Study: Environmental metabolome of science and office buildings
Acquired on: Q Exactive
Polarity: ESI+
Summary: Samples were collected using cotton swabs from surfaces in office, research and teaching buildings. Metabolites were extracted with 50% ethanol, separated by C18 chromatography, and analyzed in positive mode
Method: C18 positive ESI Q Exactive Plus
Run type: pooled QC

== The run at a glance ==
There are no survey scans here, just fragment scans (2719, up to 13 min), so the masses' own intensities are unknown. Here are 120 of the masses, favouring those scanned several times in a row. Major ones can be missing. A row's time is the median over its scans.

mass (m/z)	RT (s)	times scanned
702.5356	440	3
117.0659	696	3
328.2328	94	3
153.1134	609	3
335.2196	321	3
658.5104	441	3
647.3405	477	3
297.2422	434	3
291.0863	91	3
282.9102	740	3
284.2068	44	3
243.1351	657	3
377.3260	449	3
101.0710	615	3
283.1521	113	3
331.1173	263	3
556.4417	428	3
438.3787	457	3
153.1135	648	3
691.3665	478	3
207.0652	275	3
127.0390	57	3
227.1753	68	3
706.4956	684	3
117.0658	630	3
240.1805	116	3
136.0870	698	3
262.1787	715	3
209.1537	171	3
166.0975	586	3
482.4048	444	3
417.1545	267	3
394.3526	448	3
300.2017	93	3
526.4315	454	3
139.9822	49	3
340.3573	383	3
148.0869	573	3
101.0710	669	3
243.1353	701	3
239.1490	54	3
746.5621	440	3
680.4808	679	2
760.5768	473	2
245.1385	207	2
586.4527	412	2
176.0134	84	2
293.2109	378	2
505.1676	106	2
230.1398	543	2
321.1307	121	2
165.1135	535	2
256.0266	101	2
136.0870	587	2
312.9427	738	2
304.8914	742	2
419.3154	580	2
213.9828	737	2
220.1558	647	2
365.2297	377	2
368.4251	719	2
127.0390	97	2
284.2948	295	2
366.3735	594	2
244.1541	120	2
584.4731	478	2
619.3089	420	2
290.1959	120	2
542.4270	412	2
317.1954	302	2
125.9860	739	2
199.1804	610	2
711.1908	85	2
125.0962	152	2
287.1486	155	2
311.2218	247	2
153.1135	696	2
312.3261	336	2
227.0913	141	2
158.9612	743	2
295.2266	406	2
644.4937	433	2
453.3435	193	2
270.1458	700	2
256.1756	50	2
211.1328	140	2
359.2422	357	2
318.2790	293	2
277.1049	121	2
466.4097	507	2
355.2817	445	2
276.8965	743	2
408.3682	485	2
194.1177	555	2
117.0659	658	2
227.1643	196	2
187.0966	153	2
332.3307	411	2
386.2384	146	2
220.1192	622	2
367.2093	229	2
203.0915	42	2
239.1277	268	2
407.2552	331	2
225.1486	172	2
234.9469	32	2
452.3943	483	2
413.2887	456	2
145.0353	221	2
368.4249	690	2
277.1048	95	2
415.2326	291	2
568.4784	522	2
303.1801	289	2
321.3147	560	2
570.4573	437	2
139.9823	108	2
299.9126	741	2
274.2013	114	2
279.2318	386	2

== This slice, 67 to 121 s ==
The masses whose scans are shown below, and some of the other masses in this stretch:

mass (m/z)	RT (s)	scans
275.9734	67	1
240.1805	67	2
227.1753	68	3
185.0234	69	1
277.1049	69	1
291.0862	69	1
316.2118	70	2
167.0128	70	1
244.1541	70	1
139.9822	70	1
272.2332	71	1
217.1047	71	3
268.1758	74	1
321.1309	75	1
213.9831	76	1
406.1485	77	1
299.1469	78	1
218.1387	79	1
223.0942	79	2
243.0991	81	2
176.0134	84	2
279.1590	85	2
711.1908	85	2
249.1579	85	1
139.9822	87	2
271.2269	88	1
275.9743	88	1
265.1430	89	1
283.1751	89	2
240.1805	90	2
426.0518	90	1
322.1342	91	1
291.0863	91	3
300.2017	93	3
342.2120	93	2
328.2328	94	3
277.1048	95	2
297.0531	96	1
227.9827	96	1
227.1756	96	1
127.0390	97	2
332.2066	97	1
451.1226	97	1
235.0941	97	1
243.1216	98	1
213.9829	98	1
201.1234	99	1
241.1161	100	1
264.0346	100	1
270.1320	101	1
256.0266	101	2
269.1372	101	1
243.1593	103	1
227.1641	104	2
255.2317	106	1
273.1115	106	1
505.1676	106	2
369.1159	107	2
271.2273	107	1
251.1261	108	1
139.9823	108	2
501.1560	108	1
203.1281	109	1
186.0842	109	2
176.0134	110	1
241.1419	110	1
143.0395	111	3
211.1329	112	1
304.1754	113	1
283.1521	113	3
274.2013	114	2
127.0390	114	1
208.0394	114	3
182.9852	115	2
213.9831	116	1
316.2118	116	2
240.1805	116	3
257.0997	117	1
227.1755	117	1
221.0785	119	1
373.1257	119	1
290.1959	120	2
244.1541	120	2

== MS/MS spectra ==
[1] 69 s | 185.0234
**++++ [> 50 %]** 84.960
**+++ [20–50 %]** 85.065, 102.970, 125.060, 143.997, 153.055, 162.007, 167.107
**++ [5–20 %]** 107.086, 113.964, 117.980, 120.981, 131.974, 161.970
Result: Unknown.

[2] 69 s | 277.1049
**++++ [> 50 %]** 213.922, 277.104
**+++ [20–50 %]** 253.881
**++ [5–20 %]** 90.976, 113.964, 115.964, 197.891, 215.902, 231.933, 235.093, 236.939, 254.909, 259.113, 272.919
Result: Neutral losses: C2H2O to 235.093.

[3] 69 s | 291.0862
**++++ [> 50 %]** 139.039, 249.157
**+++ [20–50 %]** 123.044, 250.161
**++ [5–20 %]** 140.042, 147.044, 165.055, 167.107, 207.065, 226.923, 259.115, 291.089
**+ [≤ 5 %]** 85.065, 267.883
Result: Likely formula C15H14O6 ([M+H]+, ion C15H15O6+). Confidence 0.90.
Peak assignments:
- 85.065 C5H9O+
- 123.044 C7H7O2+
- 139.039 C7H7O3+
- 147.044 C9H7O2+
- 165.055 C9H9O3+
- 207.065 C11H11O4+ (loss of C4H4O2)
- 291.089 precursor
Possible structures for C15H14O6 [M+H]+ (probability):
- epicatechin, Oc1cc(O)c2c(c1)OC(c1ccc(O)c(O)c1)C(O)C2 (35%)
- 2-(2,3-dihydroxyphenyl)-3,4-dihydro-2H-chromene-3,5,7-triol, Oc1cc(O)c2c(c1)OC(c1cccc(O)c1O)C(O)C2 (6%)
- other (59%)

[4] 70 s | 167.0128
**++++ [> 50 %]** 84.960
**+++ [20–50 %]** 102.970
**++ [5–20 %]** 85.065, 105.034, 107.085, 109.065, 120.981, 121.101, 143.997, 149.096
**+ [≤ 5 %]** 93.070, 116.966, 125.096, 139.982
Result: Reads as inorganic or metal-containing ion. Confidence 0.80.

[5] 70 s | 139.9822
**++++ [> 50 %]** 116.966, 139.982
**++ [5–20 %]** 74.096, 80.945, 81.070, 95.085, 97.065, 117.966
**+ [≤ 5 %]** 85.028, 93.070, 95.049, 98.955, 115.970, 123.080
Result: No annotation.

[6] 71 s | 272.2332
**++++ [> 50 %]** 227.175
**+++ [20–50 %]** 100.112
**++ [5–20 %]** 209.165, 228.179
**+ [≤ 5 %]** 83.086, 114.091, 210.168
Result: Neutral losses: C2H7N to 227.175. Candidate ion formulas, none certain: C14H30N3O2+, score 0.79. The first would be C14H29N3O2 as [M+H]+. Under C14H30N3O2+: assigned ions: 227.175 C12H23N2O2+, 209.165 C12H21N2O+, 114.091 C6H12NO+, 100.112 C6H14N+.

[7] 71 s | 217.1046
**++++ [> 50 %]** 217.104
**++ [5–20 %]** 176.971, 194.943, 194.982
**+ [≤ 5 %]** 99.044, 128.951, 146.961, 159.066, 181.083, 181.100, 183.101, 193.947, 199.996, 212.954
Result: Neutral losses: 2 H2O to 181.083. Small ions: 159.066 C7H11O4+.

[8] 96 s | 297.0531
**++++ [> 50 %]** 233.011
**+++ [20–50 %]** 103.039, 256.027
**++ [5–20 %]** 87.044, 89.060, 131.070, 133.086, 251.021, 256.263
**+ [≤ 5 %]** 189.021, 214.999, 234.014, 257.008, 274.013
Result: Small ions: 131.070 C6H11O3+, 103.039 C4H7O3+, 89.060 C4H9O2+, 87.044 C4H7O2+. Commonly read as 89.060 (polyethylene glycol unit), though other structures fit.

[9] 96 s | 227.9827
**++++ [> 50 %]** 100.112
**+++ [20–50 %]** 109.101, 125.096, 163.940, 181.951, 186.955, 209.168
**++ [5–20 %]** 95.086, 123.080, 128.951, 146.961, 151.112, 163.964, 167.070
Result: Probably not a sample metabolite as such: iron adduct ion, FeC6H8N2O4+. This scan alone may not settle the call. Confidence 0.80.

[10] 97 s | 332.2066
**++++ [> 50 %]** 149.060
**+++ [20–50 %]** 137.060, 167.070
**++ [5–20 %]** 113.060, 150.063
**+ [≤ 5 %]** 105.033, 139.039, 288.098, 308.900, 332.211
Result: Likely formula C16H26O6 ([M+NH4]+, ion C16H30NO6+). This scan alone may not settle the call. Confidence 0.72.
Peak assignments:
- 105.033 C7H5O+
- 113.060 C6H9O2+
- 137.060 C8H9O2+
- 149.060 C9H9O2+
- 167.070 C9H11O3+

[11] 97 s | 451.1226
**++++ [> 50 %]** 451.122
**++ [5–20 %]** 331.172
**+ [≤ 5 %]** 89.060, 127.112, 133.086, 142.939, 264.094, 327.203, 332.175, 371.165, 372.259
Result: Neutral losses: SO3 to 371.165. Small ions: 133.086 C6H13O3+.

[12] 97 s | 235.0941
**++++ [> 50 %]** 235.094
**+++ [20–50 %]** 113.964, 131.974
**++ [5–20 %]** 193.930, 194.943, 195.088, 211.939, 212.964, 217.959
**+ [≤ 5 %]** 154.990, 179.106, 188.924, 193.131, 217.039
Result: Best ion formula, uncertain: C11H16NaO4+. This scan alone may not settle the call.

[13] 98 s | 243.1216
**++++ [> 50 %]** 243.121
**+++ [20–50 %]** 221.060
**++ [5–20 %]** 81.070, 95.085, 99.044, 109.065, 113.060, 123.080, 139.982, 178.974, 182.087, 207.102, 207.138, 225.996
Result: Best ion formula, uncertain: C11H16N4NaO+.

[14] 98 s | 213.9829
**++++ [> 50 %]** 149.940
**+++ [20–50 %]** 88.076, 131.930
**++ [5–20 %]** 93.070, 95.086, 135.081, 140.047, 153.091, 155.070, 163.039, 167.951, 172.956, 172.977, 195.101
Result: No annotation.

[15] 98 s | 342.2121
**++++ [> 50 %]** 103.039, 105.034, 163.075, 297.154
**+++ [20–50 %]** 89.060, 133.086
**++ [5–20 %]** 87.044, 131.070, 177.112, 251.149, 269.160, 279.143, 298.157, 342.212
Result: Likely formula C14H28O8 ([M+NH4]+, ion C14H32NO8+). Confidence 0.88.
Peak assignments:
- 87.044 C4H7O2+
- 89.060 C4H9O2+
- 103.039 C4H7O3+
- 105.034 C7H5O+
- 131.070 C6H11O3+
- 133.086 C6H13O3+
- 163.075 C10H11O2+
- 177.112 C8H17O4+
- 251.149 C11H23O6+ (loss of C3H9NO2)
- 269.160 C11H25O7+ (loss of C3H7NO)
- 279.143 C12H23O7+
- 297.154 C12H25O8+ (loss of C2H7N)
- 342.212 precursor
Possible structures for C14H28O8 [M+NH4]+ (probability):
- CCOC(=O)COCCOCCOCCOCCOCCO (12%)
- other (88%)

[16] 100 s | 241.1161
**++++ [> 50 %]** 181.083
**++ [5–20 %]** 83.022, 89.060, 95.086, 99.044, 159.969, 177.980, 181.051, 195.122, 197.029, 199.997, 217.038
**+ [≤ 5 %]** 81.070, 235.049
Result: Small ions: 99.044 C5H7O2+, 89.060 C4H9O2+.

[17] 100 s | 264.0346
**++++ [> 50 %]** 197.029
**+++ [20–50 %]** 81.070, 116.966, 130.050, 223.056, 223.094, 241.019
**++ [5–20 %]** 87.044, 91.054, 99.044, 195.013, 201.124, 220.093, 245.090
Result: Small ions: 130.050 C5H8NO3+, 99.044 C5H7O2+.

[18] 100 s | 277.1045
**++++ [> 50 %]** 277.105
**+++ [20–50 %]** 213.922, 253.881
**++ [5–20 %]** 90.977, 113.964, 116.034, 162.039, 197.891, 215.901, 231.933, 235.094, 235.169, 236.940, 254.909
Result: Best ion formula, uncertain: C13H18NaO5+. This scan alone may not settle the call.

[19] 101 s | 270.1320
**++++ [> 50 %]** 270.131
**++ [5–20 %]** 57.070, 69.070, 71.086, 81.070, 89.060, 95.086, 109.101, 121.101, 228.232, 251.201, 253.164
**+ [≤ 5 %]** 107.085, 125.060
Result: Best ion formula, uncertain: C11H21NNaO5+. This ion alone may not settle the call. Confidence 0.69.
Peak assignments:
- 57.070 C4H9+
- 69.070 C5H9+
- 71.086 C5H11+
- 81.070 C6H9+
- 89.060 C4H9O2+
- 95.086 C7H11+
- 107.085 C8H11+
- 109.101 C8H13+
- 121.101 C9H13+
- 125.060 C7H9O2+
- 270.131 precursor

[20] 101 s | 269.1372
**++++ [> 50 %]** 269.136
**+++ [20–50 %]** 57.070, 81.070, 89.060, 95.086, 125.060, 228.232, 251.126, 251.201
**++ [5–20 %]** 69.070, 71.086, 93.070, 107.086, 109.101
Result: Neutral losses: H2O to 251.126. Small ions: 125.060 C7H9O2+, 109.101 C8H13+, 107.086 C8H11+, 95.086 C7H11+, 93.070 C7H9+, 89.060 C4H9O2+, 81.070 C6H9+, 71.086 C5H11+, 69.070 C5H9+, 57.070 C4H9+. Commonly read as 89.060 (polyethylene glycol unit), though other structures fit.

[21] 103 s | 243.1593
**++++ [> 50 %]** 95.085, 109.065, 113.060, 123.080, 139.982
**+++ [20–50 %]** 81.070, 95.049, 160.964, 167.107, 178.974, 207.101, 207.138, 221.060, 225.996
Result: Neutral losses: 2 H2O to 207.138. Small ions: 167.107 C10H15O2+, 123.080 C8H11O+, 113.060 C6H9O2+, 109.065 C7H9O+, 95.085 C7H11+, 95.049 C6H7O+, 81.070 C6H9+.

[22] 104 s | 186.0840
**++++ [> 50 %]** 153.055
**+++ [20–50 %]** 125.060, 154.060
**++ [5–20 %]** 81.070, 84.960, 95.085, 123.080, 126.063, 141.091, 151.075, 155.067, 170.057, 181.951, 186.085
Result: Likely formula C9H12O4 ([M+H]+, ion C9H13O4+). The selected precursor is its M+1 isotope peak. Confidence 0.92.

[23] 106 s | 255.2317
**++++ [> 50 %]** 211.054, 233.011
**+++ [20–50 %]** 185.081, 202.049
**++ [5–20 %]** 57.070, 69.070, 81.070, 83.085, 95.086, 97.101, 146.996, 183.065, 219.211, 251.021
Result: Composition C16H31O2+; not identified further. Much of the strong signal is not assigned to this ion.

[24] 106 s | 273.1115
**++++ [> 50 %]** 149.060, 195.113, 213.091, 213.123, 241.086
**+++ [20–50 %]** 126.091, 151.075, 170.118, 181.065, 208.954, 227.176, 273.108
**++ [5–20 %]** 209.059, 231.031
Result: Likely formula C16H16O4 ([M+H]+, ion C16H17O4+). Confidence 0.98.
Peak assignments:
- 149.060 C9H9O2+
- 151.075 C9H11O2+
- 181.065 C13H9O+ (loss of C3H8O3)
- 209.059 C14H9O2+
- 213.091 C14H13O2+ (loss of C2H4O2)
- 241.086 C15H13O3+ (loss of CH4O)
Possible structures for C16H16O4 [M+H]+ (probability):
- 3,3'-dimethoxystilbene-4,4'-diol, COc1cc(C=Cc2ccc(O)c(OC)c2)ccc1O (13%)
- other (87%)

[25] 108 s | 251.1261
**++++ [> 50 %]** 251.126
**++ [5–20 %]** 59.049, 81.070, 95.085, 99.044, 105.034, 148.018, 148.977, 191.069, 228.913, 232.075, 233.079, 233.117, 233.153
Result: Best ion formula, uncertain: C12H20NaO4+. Confidence 0.59.
Peak assignments:
- 59.049 C3H7O+
- 81.070 C6H9+
- 95.085 C7H11+
- 99.044 C5H7O2+
- 105.034 C7H5O+
- 191.069 C9H12NaO3+ (loss of C3H8O)
- 251.126 precursor

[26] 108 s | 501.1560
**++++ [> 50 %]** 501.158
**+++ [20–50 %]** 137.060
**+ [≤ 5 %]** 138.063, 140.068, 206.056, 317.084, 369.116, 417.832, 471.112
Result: [M+Na]+ of C20H30O13; a weak lead is Kelampayoside A, COc1cc(OC2OC(COC3OCC(O)(CO)C3O)C(O)C(O)C2O)cc(OC)c1OC or something close to it. Confidence 0.61.
Peak assignments:
- 137.060 C8H9O2+
- 317.084 C11H18NaO9+
- 501.158 precursor
Possible structures for C20H30O13 [M+Na]+ (probability):
- Kelampayoside A, COc1cc(OC2OC(COC3OCC(O)(CO)C3O)C(O)C(O)C2O)cc(OC)c1OC (10%)
- COc1cc(OC2OC(COC3OCC(O)C(O)C3O)C(O)C(O)C2O)cc(OC)c1OC (5%)
- other (85%)

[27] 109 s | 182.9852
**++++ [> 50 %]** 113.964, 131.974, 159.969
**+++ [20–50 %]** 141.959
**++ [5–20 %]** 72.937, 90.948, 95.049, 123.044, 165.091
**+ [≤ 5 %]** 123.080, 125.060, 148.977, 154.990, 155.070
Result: Reads as inorganic or metal-containing ion. Confidence 0.80.

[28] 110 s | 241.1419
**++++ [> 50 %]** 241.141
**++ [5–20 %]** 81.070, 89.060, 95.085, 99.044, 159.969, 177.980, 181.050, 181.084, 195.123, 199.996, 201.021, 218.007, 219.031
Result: Small ions: 99.044 C5H7O2+, 95.085 C7H11+, 89.060 C4H9O2+, 81.070 C6H9+. Commonly read as 89.060 (polyethylene glycol unit), though other structures fit.

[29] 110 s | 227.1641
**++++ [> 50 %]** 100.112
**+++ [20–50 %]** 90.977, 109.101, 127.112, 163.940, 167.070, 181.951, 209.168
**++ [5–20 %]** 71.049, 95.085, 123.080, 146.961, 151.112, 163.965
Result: Likely formula C13H22O3 ([M+H]+, ion C13H23O3+).

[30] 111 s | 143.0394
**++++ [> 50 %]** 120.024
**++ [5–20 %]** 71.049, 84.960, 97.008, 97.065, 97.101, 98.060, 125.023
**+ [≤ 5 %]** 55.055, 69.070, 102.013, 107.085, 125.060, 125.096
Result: Small ions: 98.060 C5H8NO+, 97.065 C6H9O+, 71.049 C4H7O+.

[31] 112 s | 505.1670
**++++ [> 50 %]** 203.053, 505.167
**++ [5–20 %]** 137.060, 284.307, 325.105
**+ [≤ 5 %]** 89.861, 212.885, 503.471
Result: [M+Na]+ of C23H30O11; a weak lead is Hovetrichoside A, COc1cc(C(CO)C(OC2OC(CO)C(O)C(O)C2O)c2ccc(O)c(OC)c2)ccc1O or something close to it. Confidence 0.60. Class: Stilbenes.
Peak assignments:
- 137.060 C8H9O2+
- 203.053 C6H12NaO6+
- 325.105 C17H18NaO5+
- 505.167 precursor

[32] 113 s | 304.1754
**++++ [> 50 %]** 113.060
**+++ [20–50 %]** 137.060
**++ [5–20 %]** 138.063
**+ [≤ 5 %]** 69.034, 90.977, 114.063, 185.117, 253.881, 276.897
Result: Likely C=C(C)C(=O)OCCOCCOCCOC(=O)C(=C)C (C14H22O6, [M+NH4]+). Confidence 0.76. Class: Carboxylic acids and derivatives.
Peak assignments:
- 113.060 C6H9O2+
- 137.060 C8H9O2+
- 185.117 C10H17O3+
Possible structures for C14H22O6 [M+NH4]+ (probability):
- C=C(C)C(=O)OCCOCCOCCOC(=O)C(=C)C (76%)
- other (24%)

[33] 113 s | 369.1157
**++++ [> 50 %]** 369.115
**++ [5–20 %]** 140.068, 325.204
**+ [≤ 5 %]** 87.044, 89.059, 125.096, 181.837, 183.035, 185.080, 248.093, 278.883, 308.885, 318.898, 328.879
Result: Composition C15H22NaO9+; not identified further. This scan alone may not settle the call.

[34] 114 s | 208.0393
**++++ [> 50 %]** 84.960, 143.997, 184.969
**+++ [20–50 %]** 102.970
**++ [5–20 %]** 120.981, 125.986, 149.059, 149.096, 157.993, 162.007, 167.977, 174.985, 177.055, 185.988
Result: Probably not a sample metabolite as such: calcium adduct ion, CaC7H10N3O2+. Confidence 0.66.

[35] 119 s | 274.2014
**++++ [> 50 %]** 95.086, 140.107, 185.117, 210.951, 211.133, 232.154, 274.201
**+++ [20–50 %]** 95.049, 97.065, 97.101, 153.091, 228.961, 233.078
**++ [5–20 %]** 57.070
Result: Composition C14H28NO4+; not identified further. This scan alone may not settle the call. Confidence 0.97.
Peak assignments:
- 57.070 C4H9+
- 95.049 C6H7O+
- 95.086 C7H11+
- 97.065 C6H9O+
- 97.101 C7H13+
- 185.117 C10H17O3+ (loss of C4H11NO)
- 211.133 C12H19O3+
- 232.154 C11H22NO4+ (loss of C3H6)
- 274.201 precursor

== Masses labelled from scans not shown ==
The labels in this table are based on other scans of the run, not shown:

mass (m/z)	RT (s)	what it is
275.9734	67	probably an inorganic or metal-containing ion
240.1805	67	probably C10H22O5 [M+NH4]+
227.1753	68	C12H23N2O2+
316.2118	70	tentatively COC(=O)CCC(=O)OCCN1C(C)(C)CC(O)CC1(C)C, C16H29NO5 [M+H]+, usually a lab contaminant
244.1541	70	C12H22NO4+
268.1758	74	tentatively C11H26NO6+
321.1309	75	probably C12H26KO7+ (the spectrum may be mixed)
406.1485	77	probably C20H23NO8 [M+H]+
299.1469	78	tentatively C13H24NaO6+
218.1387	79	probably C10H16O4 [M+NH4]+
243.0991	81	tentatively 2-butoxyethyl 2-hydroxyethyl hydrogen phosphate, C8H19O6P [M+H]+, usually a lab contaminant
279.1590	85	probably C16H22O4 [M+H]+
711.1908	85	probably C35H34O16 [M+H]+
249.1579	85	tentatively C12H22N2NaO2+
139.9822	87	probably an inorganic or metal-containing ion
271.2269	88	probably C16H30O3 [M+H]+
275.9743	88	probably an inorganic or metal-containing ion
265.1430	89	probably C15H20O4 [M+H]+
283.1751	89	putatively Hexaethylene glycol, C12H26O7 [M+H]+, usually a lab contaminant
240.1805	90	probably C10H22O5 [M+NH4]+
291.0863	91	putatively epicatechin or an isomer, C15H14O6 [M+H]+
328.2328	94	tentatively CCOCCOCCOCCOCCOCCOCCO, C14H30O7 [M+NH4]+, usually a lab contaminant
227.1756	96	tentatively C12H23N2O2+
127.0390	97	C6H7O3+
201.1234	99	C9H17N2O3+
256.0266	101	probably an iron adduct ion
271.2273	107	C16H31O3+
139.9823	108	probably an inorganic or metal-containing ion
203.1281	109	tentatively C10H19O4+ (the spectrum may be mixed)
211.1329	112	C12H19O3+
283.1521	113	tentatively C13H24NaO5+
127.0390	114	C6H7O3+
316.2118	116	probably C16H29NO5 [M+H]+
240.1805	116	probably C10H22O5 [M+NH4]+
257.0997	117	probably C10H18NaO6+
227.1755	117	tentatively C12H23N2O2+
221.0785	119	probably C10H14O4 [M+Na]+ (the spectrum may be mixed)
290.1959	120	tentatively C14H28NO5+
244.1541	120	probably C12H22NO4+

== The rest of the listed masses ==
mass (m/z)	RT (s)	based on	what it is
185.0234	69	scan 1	not assigned
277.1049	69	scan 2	not assigned
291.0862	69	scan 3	probably C15H14O6 [M+H]+
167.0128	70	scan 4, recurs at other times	probably an inorganic or metal-containing ion (perhaps background, or a peak's tail)
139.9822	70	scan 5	not assigned
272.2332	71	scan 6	not assigned
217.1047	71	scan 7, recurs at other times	not assigned (perhaps background, or a peak's tail)
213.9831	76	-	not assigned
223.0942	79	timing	probably [M+Na]+ of the molecule that gives 218.1387 (C10H16O4)
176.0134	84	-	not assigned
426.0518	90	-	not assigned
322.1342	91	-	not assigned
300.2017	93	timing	probably [M+NH4]+ of the molecule that gives 283.1751 (putatively Hexaethylene glycol), usually a lab contaminant
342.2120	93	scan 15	probably C14H28O8 [M+NH4]+
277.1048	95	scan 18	tentatively C13H18NaO5+
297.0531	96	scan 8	not assigned
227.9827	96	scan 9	probably an iron adduct ion
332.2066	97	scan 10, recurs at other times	probably C16H26O6 [M+NH4]+ (perhaps background, or a peak's tail)
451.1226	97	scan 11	not assigned
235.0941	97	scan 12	tentatively C11H16NaO4+
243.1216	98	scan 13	tentatively C11H16N4NaO+
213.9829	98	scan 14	not assigned
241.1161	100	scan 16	not assigned
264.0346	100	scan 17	not assigned
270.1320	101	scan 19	tentatively C11H21NNaO5+
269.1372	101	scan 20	not assigned
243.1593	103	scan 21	not assigned
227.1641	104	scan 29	probably C13H22O3 [M+H]+
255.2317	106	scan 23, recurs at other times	probably C16H31O2+ (the spectrum may be mixed) (perhaps background, or a peak's tail)
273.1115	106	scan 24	probably C16H16O4 [M+H]+
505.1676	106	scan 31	tentatively Hovetrichoside A or an isomer, C23H30O11 [M+Na]+
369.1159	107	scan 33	probably C15H22NaO9+
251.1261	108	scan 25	tentatively C12H20NaO4+
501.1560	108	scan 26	tentatively Kelampayoside A or an isomer, C20H30O13 [M+Na]+
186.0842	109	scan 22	perhaps an isotope peak of C9H13O4+
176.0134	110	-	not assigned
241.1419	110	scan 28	not assigned
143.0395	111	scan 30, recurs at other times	not assigned (perhaps background, or a peak's tail)
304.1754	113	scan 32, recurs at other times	likely C=C(C)C(=O)OCCOCCOCCOC(=O)C(=C)C, C14H22O6 [M+NH4]+, usually a lab contaminant (perhaps background, or a peak's tail)
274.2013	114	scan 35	probably C14H28NO4+
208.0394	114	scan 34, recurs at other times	probably a calcium adduct ion (perhaps background, or a peak's tail)
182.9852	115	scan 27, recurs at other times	probably an inorganic or metal-containing ion (perhaps background, or a peak's tail)
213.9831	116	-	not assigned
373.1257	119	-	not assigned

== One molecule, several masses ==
- At 79 s, 2 masses probably come from one molecule, C10H16O4: 218.1387 [M+NH4]+ and 223.0942 [M+Na]+.
- At 89 s, 2 masses probably come from one molecule, putatively Hexaethylene glycol (C12H26O7), usually a lab contaminant: 283.1751 [M+H]+ and 300.2017 [M+NH4]+.